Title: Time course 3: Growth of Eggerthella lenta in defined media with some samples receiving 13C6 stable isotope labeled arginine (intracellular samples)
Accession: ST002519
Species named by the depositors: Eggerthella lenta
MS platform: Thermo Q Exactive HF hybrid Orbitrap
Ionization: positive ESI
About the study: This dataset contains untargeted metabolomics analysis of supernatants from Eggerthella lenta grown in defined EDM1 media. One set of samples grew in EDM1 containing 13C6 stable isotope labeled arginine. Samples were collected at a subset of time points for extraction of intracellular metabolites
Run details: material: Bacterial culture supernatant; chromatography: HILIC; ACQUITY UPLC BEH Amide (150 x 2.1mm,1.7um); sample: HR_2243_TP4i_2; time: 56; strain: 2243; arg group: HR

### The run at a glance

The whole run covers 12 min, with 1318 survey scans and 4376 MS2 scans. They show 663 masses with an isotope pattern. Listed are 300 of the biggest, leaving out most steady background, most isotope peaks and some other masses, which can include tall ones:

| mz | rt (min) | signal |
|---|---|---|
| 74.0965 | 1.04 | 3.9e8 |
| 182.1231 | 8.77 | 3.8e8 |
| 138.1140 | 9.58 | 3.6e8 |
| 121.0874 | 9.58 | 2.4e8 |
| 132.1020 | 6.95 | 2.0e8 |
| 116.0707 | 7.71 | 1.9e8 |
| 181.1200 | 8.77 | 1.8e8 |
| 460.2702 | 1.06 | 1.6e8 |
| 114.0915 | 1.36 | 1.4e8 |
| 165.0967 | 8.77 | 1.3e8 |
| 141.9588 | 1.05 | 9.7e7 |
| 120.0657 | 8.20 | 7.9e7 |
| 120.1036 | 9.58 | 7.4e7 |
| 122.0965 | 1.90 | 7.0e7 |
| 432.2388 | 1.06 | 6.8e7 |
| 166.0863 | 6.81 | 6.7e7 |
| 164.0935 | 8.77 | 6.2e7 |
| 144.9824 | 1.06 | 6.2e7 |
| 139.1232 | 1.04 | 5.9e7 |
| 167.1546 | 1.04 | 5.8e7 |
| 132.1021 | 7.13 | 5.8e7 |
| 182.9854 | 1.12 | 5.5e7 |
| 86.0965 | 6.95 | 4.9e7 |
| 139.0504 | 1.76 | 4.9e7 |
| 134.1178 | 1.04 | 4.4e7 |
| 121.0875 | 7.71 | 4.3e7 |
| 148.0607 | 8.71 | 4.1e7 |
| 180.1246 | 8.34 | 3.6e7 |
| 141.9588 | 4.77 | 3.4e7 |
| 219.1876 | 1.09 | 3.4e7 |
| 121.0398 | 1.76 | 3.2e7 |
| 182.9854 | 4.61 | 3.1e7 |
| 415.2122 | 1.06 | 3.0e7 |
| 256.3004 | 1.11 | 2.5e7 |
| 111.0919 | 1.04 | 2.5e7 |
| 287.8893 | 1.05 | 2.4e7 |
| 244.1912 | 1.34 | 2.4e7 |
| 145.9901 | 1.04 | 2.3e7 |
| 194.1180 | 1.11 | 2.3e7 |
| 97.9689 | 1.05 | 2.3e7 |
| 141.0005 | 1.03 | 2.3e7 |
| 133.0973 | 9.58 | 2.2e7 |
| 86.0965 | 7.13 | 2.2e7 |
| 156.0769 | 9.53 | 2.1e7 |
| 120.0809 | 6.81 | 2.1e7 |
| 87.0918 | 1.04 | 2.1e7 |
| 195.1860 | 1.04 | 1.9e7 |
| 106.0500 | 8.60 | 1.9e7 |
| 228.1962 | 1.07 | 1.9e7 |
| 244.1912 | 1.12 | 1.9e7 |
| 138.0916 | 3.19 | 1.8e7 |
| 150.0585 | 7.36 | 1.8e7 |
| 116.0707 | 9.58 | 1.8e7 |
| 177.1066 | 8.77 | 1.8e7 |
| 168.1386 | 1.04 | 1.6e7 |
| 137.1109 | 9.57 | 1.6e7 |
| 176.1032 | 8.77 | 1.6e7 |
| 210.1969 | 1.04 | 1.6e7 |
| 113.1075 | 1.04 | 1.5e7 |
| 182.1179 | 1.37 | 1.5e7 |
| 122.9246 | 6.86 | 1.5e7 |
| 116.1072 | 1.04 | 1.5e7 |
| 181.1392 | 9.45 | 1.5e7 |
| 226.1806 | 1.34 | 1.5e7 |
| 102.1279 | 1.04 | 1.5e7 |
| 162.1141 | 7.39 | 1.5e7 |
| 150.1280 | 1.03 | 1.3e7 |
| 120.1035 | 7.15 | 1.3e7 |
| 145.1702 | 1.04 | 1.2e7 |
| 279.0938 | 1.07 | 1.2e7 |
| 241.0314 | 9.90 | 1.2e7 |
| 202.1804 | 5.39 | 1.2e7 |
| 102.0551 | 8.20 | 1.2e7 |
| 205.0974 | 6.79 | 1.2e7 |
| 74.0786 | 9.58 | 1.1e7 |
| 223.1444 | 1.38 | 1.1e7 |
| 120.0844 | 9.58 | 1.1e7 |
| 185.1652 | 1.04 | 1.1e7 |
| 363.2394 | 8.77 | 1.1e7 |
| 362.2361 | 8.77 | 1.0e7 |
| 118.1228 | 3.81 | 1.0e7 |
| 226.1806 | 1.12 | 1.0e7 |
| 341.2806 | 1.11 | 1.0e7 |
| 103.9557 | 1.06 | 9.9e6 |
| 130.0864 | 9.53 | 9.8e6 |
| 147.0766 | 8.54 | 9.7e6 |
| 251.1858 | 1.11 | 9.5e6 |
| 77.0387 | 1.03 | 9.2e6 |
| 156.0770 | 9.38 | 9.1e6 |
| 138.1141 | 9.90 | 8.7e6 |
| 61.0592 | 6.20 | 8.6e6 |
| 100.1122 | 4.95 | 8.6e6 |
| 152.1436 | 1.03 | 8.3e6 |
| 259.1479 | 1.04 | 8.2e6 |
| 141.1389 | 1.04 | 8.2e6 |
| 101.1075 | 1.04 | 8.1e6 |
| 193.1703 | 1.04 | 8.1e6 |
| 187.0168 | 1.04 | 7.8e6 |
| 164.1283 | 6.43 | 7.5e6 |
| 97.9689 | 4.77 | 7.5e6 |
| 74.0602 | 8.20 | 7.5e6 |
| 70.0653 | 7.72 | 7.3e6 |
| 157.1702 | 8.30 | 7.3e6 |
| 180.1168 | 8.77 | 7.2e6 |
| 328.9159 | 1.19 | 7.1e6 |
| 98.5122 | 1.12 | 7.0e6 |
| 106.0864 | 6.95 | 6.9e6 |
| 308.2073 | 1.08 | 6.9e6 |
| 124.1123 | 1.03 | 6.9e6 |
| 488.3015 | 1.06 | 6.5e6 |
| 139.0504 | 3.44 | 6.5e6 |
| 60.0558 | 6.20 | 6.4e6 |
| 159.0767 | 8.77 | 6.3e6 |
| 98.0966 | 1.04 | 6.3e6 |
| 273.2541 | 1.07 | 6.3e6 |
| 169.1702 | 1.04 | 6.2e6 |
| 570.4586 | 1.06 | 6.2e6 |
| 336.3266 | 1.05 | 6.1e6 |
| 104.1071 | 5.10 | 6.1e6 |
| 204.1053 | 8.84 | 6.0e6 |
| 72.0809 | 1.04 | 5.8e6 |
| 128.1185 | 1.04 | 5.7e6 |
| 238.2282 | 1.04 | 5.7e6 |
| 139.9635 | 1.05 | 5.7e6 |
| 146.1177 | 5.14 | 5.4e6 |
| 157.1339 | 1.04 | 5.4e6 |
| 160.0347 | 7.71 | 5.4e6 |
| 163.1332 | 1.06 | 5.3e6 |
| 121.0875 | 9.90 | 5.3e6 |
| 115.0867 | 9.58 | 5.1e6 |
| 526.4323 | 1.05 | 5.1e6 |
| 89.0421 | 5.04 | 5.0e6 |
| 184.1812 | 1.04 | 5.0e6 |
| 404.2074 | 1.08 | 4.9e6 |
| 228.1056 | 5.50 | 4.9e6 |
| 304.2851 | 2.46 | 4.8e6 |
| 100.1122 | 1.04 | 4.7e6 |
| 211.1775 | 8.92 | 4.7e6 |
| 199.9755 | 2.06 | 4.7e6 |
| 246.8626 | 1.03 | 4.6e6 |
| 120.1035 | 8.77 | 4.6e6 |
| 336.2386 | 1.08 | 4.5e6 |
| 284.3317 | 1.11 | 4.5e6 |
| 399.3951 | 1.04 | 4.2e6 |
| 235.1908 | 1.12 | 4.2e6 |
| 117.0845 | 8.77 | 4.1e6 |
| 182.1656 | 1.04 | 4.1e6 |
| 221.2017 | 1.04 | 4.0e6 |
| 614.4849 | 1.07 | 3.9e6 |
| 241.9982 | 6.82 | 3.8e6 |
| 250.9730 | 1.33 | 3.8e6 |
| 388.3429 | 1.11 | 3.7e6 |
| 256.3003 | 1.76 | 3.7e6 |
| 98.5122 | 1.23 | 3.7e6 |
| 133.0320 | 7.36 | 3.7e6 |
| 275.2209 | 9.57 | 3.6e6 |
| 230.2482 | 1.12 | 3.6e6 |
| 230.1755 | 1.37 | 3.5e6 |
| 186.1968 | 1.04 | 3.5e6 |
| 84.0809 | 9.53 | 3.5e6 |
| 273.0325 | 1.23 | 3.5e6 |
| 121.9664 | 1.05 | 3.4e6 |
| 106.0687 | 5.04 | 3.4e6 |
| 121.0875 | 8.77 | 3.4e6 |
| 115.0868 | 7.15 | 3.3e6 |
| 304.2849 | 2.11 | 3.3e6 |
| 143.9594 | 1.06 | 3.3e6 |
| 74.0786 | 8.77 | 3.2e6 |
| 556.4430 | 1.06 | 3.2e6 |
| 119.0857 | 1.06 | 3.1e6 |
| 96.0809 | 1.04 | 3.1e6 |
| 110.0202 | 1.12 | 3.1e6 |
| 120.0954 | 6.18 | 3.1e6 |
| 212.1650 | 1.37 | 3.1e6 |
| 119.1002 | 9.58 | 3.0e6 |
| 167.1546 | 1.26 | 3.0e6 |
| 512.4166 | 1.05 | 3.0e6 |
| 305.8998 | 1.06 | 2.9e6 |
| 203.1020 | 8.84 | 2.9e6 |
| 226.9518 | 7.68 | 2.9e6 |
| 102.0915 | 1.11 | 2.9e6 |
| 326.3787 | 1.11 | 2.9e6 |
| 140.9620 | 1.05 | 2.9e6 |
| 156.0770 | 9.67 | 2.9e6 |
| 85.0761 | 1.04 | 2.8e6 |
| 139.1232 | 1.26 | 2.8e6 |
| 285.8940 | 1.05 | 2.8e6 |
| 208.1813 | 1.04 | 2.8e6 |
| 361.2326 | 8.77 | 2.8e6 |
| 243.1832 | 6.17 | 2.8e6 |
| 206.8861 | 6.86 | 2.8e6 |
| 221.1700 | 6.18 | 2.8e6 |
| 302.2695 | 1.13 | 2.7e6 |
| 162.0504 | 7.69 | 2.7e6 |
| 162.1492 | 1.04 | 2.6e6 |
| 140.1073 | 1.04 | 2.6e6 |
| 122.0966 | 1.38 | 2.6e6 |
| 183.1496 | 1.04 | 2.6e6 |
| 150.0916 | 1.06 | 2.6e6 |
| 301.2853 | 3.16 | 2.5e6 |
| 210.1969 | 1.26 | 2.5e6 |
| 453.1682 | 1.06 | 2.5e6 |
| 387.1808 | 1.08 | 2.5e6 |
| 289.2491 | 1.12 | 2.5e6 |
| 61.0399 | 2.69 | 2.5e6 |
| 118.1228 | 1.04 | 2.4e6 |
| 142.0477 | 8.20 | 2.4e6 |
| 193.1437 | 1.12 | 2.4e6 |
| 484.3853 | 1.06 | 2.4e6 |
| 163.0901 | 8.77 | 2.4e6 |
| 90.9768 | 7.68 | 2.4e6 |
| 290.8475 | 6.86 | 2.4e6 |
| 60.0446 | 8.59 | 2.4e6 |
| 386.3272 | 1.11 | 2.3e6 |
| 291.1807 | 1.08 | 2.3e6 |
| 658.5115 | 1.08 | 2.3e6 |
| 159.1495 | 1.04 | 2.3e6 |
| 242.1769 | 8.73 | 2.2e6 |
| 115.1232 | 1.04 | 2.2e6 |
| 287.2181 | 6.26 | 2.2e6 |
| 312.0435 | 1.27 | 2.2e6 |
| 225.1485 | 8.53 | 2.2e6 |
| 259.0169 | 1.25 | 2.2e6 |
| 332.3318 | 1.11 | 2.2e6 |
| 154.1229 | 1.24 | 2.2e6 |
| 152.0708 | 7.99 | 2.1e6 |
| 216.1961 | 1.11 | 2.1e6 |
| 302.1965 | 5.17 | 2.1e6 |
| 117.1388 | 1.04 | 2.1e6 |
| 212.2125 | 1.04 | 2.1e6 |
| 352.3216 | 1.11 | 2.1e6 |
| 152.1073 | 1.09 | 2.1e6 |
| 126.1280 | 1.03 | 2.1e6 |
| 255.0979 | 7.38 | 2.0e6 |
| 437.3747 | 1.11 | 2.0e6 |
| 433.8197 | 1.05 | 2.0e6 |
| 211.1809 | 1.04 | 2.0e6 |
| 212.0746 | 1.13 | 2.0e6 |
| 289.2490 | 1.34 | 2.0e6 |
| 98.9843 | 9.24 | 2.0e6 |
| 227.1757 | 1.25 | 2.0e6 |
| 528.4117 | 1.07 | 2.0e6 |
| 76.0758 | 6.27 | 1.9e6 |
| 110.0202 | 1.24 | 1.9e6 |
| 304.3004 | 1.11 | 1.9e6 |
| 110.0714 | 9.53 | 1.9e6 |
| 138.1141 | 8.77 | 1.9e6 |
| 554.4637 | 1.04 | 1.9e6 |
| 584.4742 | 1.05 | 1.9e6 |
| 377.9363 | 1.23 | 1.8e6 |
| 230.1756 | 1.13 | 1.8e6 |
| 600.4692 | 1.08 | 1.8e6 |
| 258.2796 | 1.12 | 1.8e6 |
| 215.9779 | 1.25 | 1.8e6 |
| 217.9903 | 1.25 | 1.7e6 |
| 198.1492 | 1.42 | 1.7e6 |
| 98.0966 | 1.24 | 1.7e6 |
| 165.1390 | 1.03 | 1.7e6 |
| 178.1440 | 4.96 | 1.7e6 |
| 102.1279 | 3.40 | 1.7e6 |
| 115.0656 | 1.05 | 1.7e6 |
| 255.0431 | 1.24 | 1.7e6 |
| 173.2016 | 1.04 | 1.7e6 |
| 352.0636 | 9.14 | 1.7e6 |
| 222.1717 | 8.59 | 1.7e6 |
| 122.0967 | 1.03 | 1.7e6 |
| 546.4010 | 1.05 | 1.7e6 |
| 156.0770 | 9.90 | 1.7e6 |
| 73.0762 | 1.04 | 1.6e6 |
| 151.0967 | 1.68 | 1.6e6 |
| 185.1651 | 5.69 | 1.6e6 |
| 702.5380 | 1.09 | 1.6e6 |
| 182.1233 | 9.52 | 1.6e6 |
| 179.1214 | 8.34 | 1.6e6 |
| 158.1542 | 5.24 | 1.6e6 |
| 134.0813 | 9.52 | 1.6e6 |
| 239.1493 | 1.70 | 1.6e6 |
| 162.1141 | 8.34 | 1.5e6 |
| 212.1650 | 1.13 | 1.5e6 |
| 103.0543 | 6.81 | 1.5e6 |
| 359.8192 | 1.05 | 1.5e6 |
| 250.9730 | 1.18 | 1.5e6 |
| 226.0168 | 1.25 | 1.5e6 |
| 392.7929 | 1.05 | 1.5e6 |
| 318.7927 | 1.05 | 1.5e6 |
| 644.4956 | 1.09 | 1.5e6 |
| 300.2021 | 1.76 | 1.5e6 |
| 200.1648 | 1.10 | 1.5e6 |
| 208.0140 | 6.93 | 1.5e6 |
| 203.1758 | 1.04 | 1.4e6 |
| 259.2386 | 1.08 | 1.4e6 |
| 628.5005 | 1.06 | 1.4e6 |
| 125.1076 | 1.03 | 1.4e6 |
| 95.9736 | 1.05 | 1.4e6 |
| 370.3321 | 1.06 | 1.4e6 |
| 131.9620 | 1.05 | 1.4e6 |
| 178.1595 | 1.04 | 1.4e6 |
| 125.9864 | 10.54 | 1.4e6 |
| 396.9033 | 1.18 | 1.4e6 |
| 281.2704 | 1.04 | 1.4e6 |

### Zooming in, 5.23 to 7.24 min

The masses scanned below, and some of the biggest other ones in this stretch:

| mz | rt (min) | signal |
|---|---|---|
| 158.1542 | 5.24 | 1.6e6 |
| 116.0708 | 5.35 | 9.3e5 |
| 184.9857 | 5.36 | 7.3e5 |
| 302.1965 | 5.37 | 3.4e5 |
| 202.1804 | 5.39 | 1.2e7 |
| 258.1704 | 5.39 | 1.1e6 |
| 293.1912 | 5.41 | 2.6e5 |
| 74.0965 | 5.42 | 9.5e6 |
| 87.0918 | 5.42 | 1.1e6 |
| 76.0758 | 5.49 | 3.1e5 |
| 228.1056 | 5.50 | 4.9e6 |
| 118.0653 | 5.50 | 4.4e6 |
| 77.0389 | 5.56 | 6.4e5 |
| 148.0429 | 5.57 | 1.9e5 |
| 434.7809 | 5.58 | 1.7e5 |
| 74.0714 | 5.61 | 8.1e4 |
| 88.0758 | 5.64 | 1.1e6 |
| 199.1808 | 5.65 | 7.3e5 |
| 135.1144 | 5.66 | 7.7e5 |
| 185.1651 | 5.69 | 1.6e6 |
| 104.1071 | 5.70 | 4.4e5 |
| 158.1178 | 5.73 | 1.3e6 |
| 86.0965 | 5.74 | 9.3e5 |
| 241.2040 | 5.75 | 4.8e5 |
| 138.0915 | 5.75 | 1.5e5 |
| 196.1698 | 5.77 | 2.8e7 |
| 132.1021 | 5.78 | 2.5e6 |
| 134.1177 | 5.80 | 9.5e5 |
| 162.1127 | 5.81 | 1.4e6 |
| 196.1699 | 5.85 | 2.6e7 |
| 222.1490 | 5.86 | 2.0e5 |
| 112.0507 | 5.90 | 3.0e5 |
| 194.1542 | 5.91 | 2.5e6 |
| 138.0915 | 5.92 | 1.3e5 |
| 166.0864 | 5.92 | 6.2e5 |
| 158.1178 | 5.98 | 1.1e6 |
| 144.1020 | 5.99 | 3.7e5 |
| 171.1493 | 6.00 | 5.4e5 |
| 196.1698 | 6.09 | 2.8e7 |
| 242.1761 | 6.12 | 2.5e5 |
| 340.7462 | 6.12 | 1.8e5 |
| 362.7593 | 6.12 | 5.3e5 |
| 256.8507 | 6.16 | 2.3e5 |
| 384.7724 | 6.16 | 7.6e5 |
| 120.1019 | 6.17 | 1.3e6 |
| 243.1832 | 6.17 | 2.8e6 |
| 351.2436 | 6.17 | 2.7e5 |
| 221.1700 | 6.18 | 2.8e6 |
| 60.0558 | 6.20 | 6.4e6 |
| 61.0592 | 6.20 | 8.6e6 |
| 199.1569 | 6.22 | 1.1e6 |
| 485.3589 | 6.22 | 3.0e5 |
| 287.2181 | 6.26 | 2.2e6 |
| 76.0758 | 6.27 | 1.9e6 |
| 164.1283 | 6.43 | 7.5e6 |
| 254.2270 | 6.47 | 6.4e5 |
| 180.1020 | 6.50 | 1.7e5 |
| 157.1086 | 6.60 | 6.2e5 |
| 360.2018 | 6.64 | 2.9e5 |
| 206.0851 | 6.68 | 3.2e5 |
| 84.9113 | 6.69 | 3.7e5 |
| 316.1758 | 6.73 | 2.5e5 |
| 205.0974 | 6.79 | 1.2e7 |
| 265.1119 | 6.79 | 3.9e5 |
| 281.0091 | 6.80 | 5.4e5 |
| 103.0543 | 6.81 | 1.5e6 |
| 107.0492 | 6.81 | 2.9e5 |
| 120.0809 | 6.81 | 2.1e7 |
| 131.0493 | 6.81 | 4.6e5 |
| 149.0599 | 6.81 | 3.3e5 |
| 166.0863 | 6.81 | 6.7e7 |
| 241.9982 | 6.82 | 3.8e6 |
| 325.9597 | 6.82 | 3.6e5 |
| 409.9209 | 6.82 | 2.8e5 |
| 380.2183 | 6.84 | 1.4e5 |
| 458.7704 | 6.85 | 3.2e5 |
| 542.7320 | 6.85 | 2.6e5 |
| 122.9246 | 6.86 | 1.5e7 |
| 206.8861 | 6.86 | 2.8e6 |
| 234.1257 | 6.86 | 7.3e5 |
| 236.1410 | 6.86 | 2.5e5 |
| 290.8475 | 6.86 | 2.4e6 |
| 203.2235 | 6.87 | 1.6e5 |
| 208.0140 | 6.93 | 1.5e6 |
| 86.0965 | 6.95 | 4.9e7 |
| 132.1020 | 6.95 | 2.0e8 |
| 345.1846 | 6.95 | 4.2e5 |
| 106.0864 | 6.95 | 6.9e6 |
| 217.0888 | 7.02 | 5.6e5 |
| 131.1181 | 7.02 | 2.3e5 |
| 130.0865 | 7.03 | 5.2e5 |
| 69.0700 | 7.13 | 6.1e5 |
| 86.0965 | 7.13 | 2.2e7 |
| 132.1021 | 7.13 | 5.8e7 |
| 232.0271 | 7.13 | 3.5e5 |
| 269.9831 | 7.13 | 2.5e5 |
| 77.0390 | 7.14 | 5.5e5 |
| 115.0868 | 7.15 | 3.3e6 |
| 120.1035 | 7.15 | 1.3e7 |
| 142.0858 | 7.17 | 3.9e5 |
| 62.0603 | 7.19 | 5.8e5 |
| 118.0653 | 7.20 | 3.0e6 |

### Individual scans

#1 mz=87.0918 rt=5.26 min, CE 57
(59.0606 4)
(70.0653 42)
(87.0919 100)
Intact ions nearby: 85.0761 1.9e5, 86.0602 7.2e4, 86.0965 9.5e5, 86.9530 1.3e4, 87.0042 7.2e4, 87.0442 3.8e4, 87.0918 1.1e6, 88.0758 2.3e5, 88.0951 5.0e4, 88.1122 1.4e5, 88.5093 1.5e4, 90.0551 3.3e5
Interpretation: [M+H]+ of C4H10N2; best candidate, uncertain: Piperazine, C1CNCCN1. (p = 0.69).
Candidates for C4H10N2 [M+H]+, with the chance of each: Piperazine, C1CNCCN1, p=0.69 | pyrrolidin-3-amine, NC1CCNC1, p=0.04 | other, p=0.27
Peaks: 87.0919: C4H11N2+ (precursor) | 70.0653: C4H8N+ loss of NH3 | 59.0606: C2H7N2+ loss of C2H4

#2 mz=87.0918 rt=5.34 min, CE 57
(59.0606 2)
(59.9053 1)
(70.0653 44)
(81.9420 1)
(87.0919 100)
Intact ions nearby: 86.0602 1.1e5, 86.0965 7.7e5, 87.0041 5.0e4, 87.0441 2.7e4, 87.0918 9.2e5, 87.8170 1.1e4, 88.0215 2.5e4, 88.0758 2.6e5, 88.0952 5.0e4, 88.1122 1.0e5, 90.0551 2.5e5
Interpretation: Ion C4H11N2+, likely [M+H]+ of C4H10N2; structure open. (p = 0.86).
Peaks: 87.0919: C4H11N2+ (precursor) | 70.0653: C4H8N+ loss of NH3 | 59.0606: C2H7N2+ loss of C2H4

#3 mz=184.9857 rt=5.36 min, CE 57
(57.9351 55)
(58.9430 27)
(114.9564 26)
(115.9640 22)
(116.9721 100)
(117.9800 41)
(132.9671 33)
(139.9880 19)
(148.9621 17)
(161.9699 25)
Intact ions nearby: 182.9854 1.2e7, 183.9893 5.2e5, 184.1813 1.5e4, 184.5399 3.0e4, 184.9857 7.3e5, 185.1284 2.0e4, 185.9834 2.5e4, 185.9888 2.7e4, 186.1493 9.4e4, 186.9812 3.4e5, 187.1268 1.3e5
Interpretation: Likely inorganic or metal-containing ion. (p = 0.80)

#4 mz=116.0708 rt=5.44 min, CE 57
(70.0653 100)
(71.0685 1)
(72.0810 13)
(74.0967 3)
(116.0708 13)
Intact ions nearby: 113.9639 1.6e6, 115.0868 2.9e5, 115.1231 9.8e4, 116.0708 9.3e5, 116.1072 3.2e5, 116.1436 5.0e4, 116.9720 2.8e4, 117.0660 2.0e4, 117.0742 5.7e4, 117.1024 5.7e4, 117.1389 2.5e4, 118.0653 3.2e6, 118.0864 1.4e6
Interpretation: Ion C5H10NO2+, likely [M+H]+ of C5H9NO2; structure open. (p = 0.77). Class: Carboxylic acids and derivatives.
Candidates for C5H9NO2 [M+H]+, with the chance of each: Proline, O=C(O)C1CCCN1, p=0.34 | other, p=0.66
Peaks: 116.0708: C5H10NO2+ (precursor) | 72.0810: C4H10N+ loss of CO2 | 70.0653: C4H8N+ loss of CH2O2

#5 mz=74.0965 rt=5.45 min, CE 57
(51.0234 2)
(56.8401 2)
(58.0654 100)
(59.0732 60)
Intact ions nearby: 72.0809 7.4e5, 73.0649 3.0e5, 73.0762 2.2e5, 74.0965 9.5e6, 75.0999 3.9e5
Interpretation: Ion formula C4H12N+; adduct and structure open. (p = 1.00). Class: Organonitrogen compounds.
Peaks: 58.0654: C3H8N+ loss of CH4

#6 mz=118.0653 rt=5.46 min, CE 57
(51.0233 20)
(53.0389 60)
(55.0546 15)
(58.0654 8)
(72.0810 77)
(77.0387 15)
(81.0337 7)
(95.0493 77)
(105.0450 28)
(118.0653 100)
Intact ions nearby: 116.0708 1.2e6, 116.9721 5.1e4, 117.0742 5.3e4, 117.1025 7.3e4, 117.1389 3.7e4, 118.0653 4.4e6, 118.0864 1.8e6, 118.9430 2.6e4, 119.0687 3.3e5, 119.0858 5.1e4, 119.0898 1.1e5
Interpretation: Ion formula C8H8N+; adduct and structure open.

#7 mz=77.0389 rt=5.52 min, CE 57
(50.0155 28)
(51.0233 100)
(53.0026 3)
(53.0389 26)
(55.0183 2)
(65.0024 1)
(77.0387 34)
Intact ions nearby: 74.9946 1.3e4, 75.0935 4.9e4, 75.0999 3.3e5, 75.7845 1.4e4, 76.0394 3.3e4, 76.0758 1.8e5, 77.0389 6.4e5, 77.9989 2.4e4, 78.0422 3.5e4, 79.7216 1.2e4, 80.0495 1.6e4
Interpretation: Ion formula C6H5+; adduct and structure open. May be an in-source fragment. (p = 0.91).
Peaks: 77.0387: C6H5+ (precursor) | 51.0233: C4H3+ loss of C2H2 | 50.0155: C4H2+•

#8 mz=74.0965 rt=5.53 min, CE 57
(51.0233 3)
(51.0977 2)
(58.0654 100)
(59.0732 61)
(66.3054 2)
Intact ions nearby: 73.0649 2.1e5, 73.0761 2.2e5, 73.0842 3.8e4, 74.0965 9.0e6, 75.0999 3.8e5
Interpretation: Ion formula C4H12N+; adduct and structure open. (p = 1.00). Class: Organonitrogen compounds.
Peaks: 58.0654: C3H8N+ loss of CH4

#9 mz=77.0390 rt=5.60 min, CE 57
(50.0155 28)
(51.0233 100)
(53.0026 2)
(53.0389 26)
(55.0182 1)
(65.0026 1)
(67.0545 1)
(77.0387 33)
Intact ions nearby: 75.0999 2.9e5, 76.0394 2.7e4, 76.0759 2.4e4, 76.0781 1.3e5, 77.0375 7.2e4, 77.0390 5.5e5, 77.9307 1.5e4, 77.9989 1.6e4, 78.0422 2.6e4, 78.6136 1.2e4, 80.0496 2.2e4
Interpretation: Best ion formula, uncertain: C6H5+. May be an in-source fragment. (p = 0.67).
Peaks: 77.0387: C6H5+ (precursor) | 51.0233: C4H3+ loss of C2H2 | 50.0155: C4H2+•

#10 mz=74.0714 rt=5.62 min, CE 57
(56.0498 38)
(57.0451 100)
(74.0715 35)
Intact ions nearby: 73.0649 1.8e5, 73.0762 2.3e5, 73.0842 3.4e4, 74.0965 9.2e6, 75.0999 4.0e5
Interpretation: Ion C2H8N3+, likely [M+H]+ of C2H7N3; structure open. (p = 0.98) Class: Organonitrogen compounds. The spectrum may be mixed.
Peaks: 74.0715: C2H8N3+ (precursor) | 57.0451: C2H5N2+ loss of NH3

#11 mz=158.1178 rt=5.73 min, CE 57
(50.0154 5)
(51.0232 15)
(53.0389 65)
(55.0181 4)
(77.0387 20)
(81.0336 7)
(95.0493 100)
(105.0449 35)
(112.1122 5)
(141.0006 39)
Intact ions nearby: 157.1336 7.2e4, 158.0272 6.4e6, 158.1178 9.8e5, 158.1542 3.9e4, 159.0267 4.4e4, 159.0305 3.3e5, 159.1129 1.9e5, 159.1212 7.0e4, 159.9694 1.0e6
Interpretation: Ion formula C8H16NO2+; adduct and structure open. (p = 0.98).
Peaks: 112.1122: C7H14N+ loss of CH2O2 | 95.0493: C6H7O+ | 81.0336: C5H5O+ | 77.0387: C6H5+ | 53.0389: C4H5+ loss of C4H11NO2 | 51.0232: C4H3+

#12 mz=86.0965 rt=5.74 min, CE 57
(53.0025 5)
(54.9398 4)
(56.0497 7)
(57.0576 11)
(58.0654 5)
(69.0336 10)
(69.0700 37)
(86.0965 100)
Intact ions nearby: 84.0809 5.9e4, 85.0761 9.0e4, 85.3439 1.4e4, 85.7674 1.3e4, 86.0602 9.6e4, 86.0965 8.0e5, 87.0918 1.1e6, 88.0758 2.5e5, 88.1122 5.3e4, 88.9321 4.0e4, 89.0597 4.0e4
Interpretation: Ion formula C5H12N+; adduct and structure open. (p = 1.00).
Peaks: 86.0965: C5H12N+ (precursor) | 69.0700: C5H9+ loss of NH3 | 58.0654: C3H8N+ loss of C2H4 | 56.0497: C3H6N+ loss of C2H6

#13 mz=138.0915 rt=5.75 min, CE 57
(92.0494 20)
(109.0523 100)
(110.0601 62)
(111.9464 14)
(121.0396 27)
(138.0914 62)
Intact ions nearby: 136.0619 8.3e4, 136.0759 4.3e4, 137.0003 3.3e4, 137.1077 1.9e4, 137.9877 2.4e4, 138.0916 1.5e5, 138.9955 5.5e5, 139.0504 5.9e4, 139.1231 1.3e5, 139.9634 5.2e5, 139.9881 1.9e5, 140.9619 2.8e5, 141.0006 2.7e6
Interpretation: Ion C8H12NO+, likely [M+H]+ of C8H11NO; structure open. (p = 0.95).
Peaks: 138.0914: C8H12NO+ (precursor) | 110.0601: C6H8NO+ loss of C2H4 | 109.0523: C6H7NO+• | 92.0494: C6H6N+ loss of C2H6O

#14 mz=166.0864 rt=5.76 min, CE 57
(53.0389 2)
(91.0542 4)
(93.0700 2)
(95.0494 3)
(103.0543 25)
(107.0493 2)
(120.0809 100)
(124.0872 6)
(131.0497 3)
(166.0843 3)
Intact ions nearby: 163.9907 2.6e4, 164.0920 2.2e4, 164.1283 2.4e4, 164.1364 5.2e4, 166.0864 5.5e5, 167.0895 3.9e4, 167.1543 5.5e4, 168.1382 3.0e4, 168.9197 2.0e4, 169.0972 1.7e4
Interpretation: Neutral formula C9H11NO2 ([M+H]+); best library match Phenylalanine, SMILES OC(=O)C(N)Cc1ccccc1. Compound class: Carboxylic acids and derivatives.
Peaks: 131.0497: C9H7O+ loss of H2O + NH3 | 120.0809: C8H10N+ loss of CH2O2 | 107.0493: C7H7O+ loss of C2H5NO | 103.0543: C8H7+ loss of CH5NO2 | 93.0700: C7H9+ loss of C2H3NO2 | 91.0542: C7H7+ loss of C2H5NO2

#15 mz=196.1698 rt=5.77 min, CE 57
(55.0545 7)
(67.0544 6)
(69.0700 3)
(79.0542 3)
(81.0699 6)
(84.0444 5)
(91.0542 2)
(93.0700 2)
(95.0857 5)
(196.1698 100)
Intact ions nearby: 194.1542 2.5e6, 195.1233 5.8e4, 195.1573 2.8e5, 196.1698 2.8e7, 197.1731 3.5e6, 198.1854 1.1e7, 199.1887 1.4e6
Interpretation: Ion C12H22NO+, likely [M+H]+ of C12H21NO; structure open. (p = 0.75).
Candidates for C12H21NO [M+H]+, with the chance of each: 5-[(E)-oct-1-enyl]pyrrolidin-2-one, CCCCCCC=CC1CCC(=O)N1, p=0.16 | other, p=0.84
Peaks: 196.1698: C12H22NO+ (precursor) | 95.0857: C7H11+ loss of C5H11NO | 93.0700: C7H9+ loss of C5H13NO | 91.0542: C7H7+ | 84.0444: C4H6NO+ loss of C8H16 | 81.0699: C6H9+ loss of C6H13NO | 79.0542: C6H7+ loss of C6H15NO | 69.0700: C5H9+ loss of C7H13NO | 67.0544: C5H7+ loss of C7H15NO | 55.0545: C4H7+ loss of C8H15NO

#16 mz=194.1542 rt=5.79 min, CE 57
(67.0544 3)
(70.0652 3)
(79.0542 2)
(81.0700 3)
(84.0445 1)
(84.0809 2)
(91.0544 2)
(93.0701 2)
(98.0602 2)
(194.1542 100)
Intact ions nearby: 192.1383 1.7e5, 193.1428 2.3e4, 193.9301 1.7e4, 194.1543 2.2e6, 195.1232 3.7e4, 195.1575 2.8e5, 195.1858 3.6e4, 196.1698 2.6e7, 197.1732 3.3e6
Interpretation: Ion C12H20NO+, likely [M+H]+ of C12H19NO; structure open. (p = 0.86).
Candidates for C12H19NO [M+H]+, with the chance of each: 1-azatricyclo[7.3.1.05,13]tridecan-2-one, O=C1CCC2CCCC3CCCN1C32, p=0.15 | 4-methyl-9-azatricyclo[7.3.0.03,5]dodecan-8-one, CC1C2CCC(=O)N3CCCC3CC12, p=0.06 | C=CCC1CCCC(=O)N2CCCC12, p=0.05 | other, p=0.74
Peaks: 194.1542: C12H20NO+ (precursor) | 98.0602: C5H8NO+ loss of C7H12 | 93.0701: C7H9+ loss of C5H11NO | 91.0544: C7H7+ loss of C5H13NO | 84.0809: C5H10N+ loss of C7H10O | 84.0445: C4H6NO+ loss of C8H14 | 81.0700: C6H9+ loss of C6H11NO | 79.0542: C6H7+ loss of C6H13NO | 70.0652: C4H8N+ loss of C8H12O | 67.0544: C5H7+ loss of C7H13NO

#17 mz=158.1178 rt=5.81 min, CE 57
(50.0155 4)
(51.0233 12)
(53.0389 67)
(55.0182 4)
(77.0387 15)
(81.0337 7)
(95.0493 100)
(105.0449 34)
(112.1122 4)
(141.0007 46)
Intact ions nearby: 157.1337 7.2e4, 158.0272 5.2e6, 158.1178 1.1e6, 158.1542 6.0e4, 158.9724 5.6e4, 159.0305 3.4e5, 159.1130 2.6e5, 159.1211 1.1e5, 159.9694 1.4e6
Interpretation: Ion formula C8H16NO2+; adduct and structure open. (p = 0.98).
Peaks: 112.1122: C7H14N+ loss of CH2O2 | 95.0493: C6H7O+ | 81.0337: C5H5O+ | 77.0387: C6H5+ | 55.0182: C3H3O+ loss of C5H13NO | 53.0389: C4H5+ loss of C4H11NO2 | 51.0233: C4H3+

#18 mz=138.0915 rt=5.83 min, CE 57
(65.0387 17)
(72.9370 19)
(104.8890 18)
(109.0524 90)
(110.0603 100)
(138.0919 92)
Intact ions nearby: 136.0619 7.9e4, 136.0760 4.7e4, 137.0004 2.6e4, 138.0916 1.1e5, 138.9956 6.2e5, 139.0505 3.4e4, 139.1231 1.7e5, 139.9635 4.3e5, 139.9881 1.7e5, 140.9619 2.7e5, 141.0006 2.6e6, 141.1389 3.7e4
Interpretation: Ion C8H12NO+, likely [M+H]+ of C8H11NO; structure open. (p = 0.96).
Peaks: 138.0919: C8H12NO+ (precursor) | 110.0603: C6H8NO+ loss of C2H4 | 109.0524: C6H7NO+• | 65.0387: C5H5+ loss of C3H7NO

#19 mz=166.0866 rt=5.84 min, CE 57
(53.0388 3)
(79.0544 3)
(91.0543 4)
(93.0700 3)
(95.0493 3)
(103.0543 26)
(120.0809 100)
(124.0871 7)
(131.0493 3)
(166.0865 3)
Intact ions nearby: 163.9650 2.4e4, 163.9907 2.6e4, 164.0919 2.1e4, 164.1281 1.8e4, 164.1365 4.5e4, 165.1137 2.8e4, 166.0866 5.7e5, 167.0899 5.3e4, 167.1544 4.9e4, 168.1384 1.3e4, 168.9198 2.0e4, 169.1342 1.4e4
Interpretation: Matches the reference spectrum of Phenylalanine. Formula C9H11NO2, ion [M+H]+, structure NC(Cc1ccccc1)C(=O)O. Compound class: Organic acids and derivatives / Carboxylic acids and derivatives.
Peaks: 166.0865: C9H12NO2+ (precursor) | 120.0809: C8H10N+ loss of CH2O2 | 103.0543: C8H7+ loss of CH5NO2 | 95.0493: C6H7O+ loss of C3H5NO | 93.0700: C7H9+ loss of C2H3NO2 | 91.0543: C7H7+ loss of C2H5NO2 | 79.0544: C6H7+ loss of C3H5NO2 | 53.0388: C4H5+ loss of C5H7NO2

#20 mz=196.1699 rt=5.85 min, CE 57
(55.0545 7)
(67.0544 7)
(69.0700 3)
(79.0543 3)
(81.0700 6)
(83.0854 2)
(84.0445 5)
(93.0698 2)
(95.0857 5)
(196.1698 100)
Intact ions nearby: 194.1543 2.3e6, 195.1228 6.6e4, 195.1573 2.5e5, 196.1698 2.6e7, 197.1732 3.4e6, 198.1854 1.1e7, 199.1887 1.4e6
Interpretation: Ion C12H22NO+, likely [M+H]+ of C12H21NO; structure open. (p = 0.74).
Candidates for C12H21NO [M+H]+, with the chance of each: 5-[(E)-oct-1-enyl]pyrrolidin-2-one, CCCCCCC=CC1CCC(=O)N1, p=0.16 | other, p=0.84
Peaks: 196.1698: C12H22NO+ (precursor) | 95.0857: C7H11+ loss of C5H11NO | 93.0698: C7H9+ loss of C5H13NO | 84.0445: C4H6NO+ loss of C8H16 | 83.0854: C6H11+ loss of C6H11NO | 81.0700: C6H9+ loss of C6H13NO | 79.0543: C6H7+ loss of C6H15NO | 69.0700: C5H9+ loss of C7H13NO | 67.0544: C5H7+ loss of C7H15NO | 55.0545: C4H7+ loss of C8H15NO

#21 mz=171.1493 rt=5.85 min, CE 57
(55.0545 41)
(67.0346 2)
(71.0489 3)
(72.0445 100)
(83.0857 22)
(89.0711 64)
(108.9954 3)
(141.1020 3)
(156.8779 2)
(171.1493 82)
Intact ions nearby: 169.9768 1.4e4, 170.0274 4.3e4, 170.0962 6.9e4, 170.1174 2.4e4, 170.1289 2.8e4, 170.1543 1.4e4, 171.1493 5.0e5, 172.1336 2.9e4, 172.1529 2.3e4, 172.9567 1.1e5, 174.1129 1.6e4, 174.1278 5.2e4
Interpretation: Ion C9H19N2O+, likely [M+H]+ of C9H18N2O; structure open. (p = 0.89).
Candidates for C9H18N2O [M+H]+, with the chance of each: 3-Cyclohexyl-1,1-dimethylurea, CN(C)C(=O)NC1CCCCC1, p=0.28 | other, p=0.72
Peaks: 171.1493: C9H19N2O+ (precursor) | 89.0711: C3H9N2O+ loss of C6H10 | 83.0857: C6H11+ loss of C3H8N2O | 72.0445: C3H6NO+ loss of C6H13N | 55.0545: C4H7+ loss of C5H12N2O

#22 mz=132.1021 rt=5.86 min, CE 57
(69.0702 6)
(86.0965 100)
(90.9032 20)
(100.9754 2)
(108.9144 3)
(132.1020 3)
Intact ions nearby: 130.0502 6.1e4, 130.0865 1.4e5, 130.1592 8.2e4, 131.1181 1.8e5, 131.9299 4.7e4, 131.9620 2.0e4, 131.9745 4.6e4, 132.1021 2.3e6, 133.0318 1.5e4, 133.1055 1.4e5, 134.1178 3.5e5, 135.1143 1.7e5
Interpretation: Ion C6H14NO2+, likely [M+H]+ of C6H13NO2; structure open. (p = 0.92). Class: Carboxylic acids and derivatives.
Candidates for C6H13NO2 [M+H]+, with the chance of each: Norleucine, CCCCC(N)C(=O)O, p=0.27 | Leucine, CC(C)CC(N)C(=O)O, p=0.07 | other, p=0.66
Peaks: 132.1020: C6H14NO2+ (precursor) | 86.0965: C5H12N+ loss of CH2O2 | 69.0702: C5H9+ loss of CH5NO2

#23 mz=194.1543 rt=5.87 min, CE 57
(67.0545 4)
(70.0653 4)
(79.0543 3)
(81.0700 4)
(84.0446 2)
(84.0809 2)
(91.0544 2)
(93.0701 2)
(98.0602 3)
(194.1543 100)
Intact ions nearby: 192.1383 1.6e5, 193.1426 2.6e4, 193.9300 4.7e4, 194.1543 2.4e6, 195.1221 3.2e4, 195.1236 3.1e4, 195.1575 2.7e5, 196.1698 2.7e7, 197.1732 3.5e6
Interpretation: Ion C12H20NO+, likely [M+H]+ of C12H19NO; structure open. (p = 0.86).
Candidates for C12H19NO [M+H]+, with the chance of each: 1-azatricyclo[7.3.1.05,13]tridecan-2-one, O=C1CCC2CCCC3CCCN1C32, p=0.15 | 4-methyl-9-azatricyclo[7.3.0.03,5]dodecan-8-one, CC1C2CCC(=O)N3CCCC3CC12, p=0.06 | C=CCC1CCCC(=O)N2CCCC12, p=0.05 | other, p=0.74
Peaks: 194.1543: C12H20NO+ (precursor) | 98.0602: C5H8NO+ loss of C7H12 | 93.0701: C7H9+ loss of C5H11NO | 91.0544: C7H7+ loss of C5H13NO | 84.0809: C5H10N+ loss of C7H10O | 84.0446: C4H6NO+ loss of C8H14 | 81.0700: C6H9+ loss of C6H11NO | 79.0543: C6H7+ loss of C6H13NO | 70.0653: C4H8N+ loss of C8H12O | 67.0545: C5H7+ loss of C7H13NO

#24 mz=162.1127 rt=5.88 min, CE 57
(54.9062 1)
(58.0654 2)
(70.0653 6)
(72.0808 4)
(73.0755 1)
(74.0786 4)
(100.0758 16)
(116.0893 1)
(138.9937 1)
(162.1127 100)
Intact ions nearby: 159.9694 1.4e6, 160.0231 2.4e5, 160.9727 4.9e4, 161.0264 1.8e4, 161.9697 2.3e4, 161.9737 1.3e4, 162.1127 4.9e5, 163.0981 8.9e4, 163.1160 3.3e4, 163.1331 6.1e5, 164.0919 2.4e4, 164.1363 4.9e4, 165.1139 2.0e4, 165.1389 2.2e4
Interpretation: Ion formula C7H16NO3+; adduct and structure open. (p = 0.99).
Peaks: 162.1127: C7H16NO3+ (precursor) | 100.0758: C5H10NO+ loss of C2H6O2 | 72.0808: C4H10N+ loss of C3H6O3 | 70.0653: C4H8N+ loss of C3H8O3 | 58.0654: C3H8N+ loss of C4H8O3

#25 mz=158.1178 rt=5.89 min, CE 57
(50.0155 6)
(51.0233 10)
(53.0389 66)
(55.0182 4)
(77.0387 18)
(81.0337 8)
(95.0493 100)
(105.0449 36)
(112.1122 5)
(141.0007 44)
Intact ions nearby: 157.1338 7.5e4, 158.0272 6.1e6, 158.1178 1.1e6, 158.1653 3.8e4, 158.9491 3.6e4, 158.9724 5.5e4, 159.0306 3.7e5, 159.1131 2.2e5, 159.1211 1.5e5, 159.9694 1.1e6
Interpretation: Ion formula C8H16NO2+; adduct and structure open. (p = 0.98).
Peaks: 112.1122: C7H14N+ loss of CH2O2 | 95.0493: C6H7O+ | 81.0337: C5H5O+ | 77.0387: C6H5+ | 53.0389: C4H5+ loss of C4H11NO2 | 51.0233: C4H3+

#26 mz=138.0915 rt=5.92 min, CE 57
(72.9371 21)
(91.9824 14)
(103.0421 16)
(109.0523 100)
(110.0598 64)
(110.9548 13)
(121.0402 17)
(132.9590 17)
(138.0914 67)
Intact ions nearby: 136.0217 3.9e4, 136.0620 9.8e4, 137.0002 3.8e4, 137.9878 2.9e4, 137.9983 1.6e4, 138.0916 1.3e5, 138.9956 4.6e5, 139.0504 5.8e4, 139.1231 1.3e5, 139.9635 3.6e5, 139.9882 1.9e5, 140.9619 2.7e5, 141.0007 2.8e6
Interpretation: Ion C8H12NO+, likely [M+H]+ of C8H11NO; structure open. (p = 0.93).
Candidates for C8H11NO [M+H]+, with the chance of each: p-phenetidine, CCOc1ccc(N)cc1, p=0.11 | o-phenetidine, CCOc1ccccc1N, p=0.10 | other, p=0.79
Peaks: 138.0914: C8H12NO+ (precursor) | 110.0598: C6H8NO+ loss of C2H4 | 109.0523: C6H7NO+•

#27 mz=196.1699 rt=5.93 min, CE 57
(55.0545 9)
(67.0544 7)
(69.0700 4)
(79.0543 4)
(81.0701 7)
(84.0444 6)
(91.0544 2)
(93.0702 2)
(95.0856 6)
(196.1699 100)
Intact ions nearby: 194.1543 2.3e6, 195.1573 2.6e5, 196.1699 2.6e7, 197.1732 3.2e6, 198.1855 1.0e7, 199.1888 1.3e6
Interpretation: Ion C12H22NO+, likely [M+H]+ of C12H21NO; structure open. (p = 0.74).
Candidates for C12H21NO [M+H]+, with the chance of each: 5-[(E)-oct-1-enyl]pyrrolidin-2-one, CCCCCCC=CC1CCC(=O)N1, p=0.16 | other, p=0.84
Peaks: 196.1699: C12H22NO+ (precursor) | 95.0856: C7H11+ loss of C5H11NO | 93.0702: C7H9+ loss of C5H13NO | 91.0544: C7H7+ | 84.0444: C4H6NO+ loss of C8H16 | 81.0701: C6H9+ loss of C6H13NO | 79.0543: C6H7+ loss of C6H15NO | 69.0700: C5H9+ loss of C7H13NO | 67.0544: C5H7+ loss of C7H15NO | 55.0545: C4H7+ loss of C8H15NO

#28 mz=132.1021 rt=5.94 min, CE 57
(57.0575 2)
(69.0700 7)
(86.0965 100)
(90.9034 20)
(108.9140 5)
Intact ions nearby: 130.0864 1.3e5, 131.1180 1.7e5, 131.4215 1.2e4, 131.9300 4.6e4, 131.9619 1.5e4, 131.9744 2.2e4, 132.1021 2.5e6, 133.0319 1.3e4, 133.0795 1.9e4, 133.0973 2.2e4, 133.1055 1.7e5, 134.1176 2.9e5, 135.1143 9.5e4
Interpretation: Ion C6H14NO2+, likely [M+H]+ of C6H13NO2; structure open. (p = 0.92).
Candidates for C6H13NO2 [M+H]+, with the chance of each: Leucine, CC(C)CC(N)C(=O)O, p=0.34 | other, p=0.66
Peaks: 86.0965: C5H12N+ loss of CH2O2 | 69.0700: C5H9+ loss of CH5NO2

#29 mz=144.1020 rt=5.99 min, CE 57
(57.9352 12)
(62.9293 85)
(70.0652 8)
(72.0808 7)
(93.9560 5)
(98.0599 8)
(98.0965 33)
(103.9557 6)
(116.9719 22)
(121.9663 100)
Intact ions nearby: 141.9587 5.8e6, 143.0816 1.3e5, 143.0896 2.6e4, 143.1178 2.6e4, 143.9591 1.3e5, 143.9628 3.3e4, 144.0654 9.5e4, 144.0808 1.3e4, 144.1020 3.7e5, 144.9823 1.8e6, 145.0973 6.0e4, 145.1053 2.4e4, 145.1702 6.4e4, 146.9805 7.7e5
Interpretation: Ion formula C7H14NO2+; adduct and structure open. Some main peaks are unassigned, so the spectrum may be mixed.

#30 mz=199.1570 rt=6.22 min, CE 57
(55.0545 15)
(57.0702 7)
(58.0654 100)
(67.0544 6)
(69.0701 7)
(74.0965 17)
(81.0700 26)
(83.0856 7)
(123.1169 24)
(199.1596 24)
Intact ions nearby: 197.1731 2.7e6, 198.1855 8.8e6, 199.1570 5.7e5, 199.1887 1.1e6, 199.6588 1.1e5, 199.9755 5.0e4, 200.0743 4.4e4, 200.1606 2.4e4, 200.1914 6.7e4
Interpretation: Likely multiply charged ion. This ion alone may not settle the call. (p = 0.90) The spectrum may be mixed.

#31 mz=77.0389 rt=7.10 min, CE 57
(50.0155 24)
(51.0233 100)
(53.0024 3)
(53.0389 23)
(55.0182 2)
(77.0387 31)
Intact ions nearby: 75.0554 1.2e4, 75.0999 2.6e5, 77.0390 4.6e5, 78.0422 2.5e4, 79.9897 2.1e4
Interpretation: Ion formula C6H5+; adduct and structure open. May be an in-source fragment. (p = 0.91).
Peaks: 77.0387: C6H5+ (precursor) | 51.0233: C4H3+ loss of C2H2 | 50.0155: C4H2+•

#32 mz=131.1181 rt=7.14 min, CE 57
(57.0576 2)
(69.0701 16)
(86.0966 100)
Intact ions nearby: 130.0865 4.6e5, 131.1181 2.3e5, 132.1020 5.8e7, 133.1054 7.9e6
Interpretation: Likely isoleucinamide, CCC(C)C(N)C(N)=O or a close isomer (C6H14N2O, [M+H]+). (p = 0.75).
Peaks: 86.0966: C5H12N+ loss of CH3NO | 69.0701: C5H9+ loss of CH6N2O

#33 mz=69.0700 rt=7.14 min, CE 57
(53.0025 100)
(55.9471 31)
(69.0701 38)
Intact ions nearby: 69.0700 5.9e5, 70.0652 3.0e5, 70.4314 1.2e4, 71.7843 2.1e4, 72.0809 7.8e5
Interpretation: Best ion formula, uncertain: C5H9+. This scan alone may not settle the call.

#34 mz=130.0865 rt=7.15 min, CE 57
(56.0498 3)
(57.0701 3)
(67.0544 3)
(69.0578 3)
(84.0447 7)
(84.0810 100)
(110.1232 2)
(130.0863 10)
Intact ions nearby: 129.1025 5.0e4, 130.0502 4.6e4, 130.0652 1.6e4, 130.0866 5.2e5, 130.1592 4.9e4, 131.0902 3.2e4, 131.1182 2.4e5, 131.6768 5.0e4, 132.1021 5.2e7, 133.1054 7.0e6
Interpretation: [M+H]+ of C6H11NO2; best candidate, uncertain: Pipecolic acid, O=C(O)C1CCCCN1. (p = 0.50). Class: Carboxylic acids and derivatives.
Candidates for C6H11NO2 [M+H]+, with the chance of each: Pipecolic acid, O=C(O)C1CCCCN1, p=0.50 | other, p=0.50
Peaks: 130.0863: C6H12NO2+ (precursor) | 84.0810: C5H10N+ loss of CH2O2 | 84.0447: C4H6NO+ loss of C2H6O

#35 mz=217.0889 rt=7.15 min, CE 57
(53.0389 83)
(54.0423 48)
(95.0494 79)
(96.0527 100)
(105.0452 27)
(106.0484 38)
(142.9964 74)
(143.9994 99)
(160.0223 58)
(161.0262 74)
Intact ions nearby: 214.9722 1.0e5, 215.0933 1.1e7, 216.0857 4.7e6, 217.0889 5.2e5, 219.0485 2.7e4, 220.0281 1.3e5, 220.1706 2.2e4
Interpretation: Probably not a sample metabolite as such: magnesium adduct ion, MgC4H16N3O4Na+. (p = 0.55)

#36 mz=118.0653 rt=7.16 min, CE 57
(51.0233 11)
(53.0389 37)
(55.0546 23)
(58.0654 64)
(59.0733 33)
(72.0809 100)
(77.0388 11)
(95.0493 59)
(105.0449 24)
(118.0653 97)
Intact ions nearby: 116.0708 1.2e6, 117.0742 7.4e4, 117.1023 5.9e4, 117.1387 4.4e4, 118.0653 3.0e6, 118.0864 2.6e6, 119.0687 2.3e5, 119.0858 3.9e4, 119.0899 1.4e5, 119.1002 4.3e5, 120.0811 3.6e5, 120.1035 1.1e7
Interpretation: Ion formula C8H8N+; adduct and structure open.

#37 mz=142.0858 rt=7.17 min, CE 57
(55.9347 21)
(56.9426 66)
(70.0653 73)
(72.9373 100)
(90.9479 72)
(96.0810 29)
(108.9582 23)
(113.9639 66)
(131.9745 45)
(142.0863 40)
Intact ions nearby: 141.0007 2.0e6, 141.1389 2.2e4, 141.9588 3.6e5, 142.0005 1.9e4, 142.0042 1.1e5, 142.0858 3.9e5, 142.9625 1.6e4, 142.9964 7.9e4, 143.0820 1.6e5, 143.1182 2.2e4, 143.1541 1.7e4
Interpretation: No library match. Formula: undetermined. Small ions: 96.0810 C6H10N+, 70.0653 C4H8N+. Often a marker: 70.0653 (proline immonium); isomers are possible. The spectrum may be mixed.

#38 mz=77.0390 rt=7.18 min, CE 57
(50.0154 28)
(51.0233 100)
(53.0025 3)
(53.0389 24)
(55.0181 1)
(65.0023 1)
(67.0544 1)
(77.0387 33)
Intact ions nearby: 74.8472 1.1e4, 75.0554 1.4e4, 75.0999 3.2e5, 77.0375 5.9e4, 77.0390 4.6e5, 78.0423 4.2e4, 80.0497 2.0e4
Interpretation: [M+H-H2O]+ of C6H6O; best candidate, uncertain: Phenol, Oc1ccccc1. (p = 0.61).
Candidates for C6H6O [M+H-H2O]+, with the chance of each: Phenol, Oc1ccccc1, p=0.61 | other, p=0.39
Peaks: 77.0387: C6H5+ (precursor) | 51.0233: C4H3+ loss of C2H2 | 50.0154: C4H2+•

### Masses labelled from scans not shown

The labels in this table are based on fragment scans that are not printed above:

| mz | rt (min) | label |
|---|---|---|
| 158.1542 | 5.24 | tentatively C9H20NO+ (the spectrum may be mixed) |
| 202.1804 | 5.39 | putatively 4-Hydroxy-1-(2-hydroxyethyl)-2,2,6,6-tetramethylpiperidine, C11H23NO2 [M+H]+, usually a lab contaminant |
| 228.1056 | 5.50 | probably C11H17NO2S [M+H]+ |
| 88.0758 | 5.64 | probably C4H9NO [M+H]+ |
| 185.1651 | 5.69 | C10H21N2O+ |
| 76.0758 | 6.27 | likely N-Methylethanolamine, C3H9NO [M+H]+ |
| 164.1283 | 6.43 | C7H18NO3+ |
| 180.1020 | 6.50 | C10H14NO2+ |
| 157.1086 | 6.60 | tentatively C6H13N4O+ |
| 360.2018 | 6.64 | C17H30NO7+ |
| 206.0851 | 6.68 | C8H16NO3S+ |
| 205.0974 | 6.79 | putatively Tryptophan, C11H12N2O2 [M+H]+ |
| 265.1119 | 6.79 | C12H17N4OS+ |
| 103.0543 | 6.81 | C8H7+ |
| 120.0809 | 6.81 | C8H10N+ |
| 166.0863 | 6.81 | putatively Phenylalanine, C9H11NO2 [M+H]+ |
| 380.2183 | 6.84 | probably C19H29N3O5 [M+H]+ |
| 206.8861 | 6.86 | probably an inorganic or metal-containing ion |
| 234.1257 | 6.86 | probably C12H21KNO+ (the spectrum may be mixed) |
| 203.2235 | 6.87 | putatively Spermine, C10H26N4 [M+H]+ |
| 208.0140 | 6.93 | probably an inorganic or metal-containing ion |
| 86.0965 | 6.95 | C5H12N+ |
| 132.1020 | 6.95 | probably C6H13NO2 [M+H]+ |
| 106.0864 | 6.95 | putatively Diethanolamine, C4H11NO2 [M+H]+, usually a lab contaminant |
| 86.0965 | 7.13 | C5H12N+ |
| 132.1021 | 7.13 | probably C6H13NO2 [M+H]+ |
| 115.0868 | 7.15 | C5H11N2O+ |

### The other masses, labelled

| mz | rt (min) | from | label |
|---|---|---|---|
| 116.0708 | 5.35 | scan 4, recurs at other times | probably C5H9NO2 [M+H]+ (perhaps background, or a peak's tail) |
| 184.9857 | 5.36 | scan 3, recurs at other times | probably an inorganic or metal-containing ion (perhaps background, or a peak's tail) |
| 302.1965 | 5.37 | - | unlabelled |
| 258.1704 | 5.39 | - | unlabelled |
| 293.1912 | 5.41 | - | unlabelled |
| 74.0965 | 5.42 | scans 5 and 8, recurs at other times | C4H12N+ (perhaps background, or a peak's tail) |
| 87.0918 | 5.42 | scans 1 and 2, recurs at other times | tentatively Piperazine, C4H10N2 [M+H]+ (perhaps background, or a peak's tail) |
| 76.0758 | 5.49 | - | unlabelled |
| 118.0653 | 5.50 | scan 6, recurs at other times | probably C8H8N+ (perhaps background, or a peak's tail) |
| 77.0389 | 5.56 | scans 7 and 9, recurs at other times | C6H5+ (perhaps background, or a peak's tail) |
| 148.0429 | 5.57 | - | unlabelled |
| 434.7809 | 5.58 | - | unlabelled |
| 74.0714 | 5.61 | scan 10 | probably C2H7N3 [M+H]+ (the spectrum may be mixed) |
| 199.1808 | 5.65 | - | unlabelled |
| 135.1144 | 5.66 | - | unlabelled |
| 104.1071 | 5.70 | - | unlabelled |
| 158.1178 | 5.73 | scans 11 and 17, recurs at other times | C8H16NO2+ (perhaps background, or a peak's tail) |
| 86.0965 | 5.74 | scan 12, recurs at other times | C5H12N+ (perhaps background, or a peak's tail) |
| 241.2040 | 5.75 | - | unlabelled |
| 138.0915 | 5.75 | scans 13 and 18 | probably C8H11NO [M+H]+ |
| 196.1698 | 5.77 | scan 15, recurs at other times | probably C12H21NO [M+H]+ (perhaps background, or a peak's tail) |
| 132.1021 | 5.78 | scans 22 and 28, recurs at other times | probably C6H13NO2 [M+H]+ (perhaps background, or a peak's tail) |
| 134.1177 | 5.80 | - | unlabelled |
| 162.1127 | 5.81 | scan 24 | C7H16NO3+ |
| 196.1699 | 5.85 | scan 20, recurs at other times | probably C12H21NO [M+H]+ (perhaps background, or a peak's tail) |
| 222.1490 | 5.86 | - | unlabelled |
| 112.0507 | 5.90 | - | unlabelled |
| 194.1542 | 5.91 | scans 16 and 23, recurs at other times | probably C12H19NO [M+H]+ (perhaps background, or a peak's tail) |
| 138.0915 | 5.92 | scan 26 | probably C8H11NO [M+H]+ |
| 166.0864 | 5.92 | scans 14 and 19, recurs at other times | putatively Phenylalanine, C9H11NO2 [M+H]+ (perhaps background, or a peak's tail) |
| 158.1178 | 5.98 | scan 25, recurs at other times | C8H16NO2+ (perhaps background, or a peak's tail) |
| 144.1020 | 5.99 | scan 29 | probably C7H14NO2+ (the spectrum may be mixed) |
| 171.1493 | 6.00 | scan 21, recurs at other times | probably C9H18N2O [M+H]+ (perhaps background, or a peak's tail) |
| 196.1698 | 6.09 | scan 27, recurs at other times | probably C12H21NO [M+H]+ (perhaps background, or a peak's tail) |
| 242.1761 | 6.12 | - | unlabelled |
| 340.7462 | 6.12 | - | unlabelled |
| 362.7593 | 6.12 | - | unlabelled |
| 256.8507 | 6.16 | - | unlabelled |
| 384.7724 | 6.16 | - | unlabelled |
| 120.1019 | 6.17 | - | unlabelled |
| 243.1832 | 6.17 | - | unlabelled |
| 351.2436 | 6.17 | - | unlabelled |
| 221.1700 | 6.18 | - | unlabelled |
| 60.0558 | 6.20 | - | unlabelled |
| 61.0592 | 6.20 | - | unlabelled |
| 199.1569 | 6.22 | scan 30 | probably a multiply charged ion |
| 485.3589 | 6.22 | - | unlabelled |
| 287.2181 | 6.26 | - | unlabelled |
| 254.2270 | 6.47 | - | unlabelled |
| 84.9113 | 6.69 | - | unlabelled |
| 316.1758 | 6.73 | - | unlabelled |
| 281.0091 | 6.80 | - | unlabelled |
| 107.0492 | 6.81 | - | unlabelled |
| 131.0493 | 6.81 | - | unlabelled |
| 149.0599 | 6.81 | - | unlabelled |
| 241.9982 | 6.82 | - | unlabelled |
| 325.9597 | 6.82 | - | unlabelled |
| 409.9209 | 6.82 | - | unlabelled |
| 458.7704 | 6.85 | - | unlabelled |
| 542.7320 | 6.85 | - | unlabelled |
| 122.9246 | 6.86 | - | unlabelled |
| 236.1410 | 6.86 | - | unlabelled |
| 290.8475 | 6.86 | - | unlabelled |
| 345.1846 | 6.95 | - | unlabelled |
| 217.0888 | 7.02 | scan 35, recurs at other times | probably a magnesium adduct ion (perhaps background, or a peak's tail) |
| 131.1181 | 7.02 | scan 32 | likely isoleucinamide or an isomer, C6H14N2O [M+H]+ |
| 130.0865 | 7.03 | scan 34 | tentatively Pipecolic acid, C6H11NO2 [M+H]+ |
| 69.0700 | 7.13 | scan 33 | tentatively C5H9+ |
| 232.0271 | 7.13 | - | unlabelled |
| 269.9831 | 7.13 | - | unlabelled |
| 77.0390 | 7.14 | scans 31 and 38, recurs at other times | tentatively Phenol, C6H6O [M+H-H2O]+ (perhaps background, or a peak's tail) |
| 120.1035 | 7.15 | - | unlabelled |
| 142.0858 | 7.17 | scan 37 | unlabelled |
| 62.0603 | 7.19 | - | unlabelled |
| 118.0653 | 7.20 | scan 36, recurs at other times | probably C8H8N+ (perhaps background, or a peak's tail) |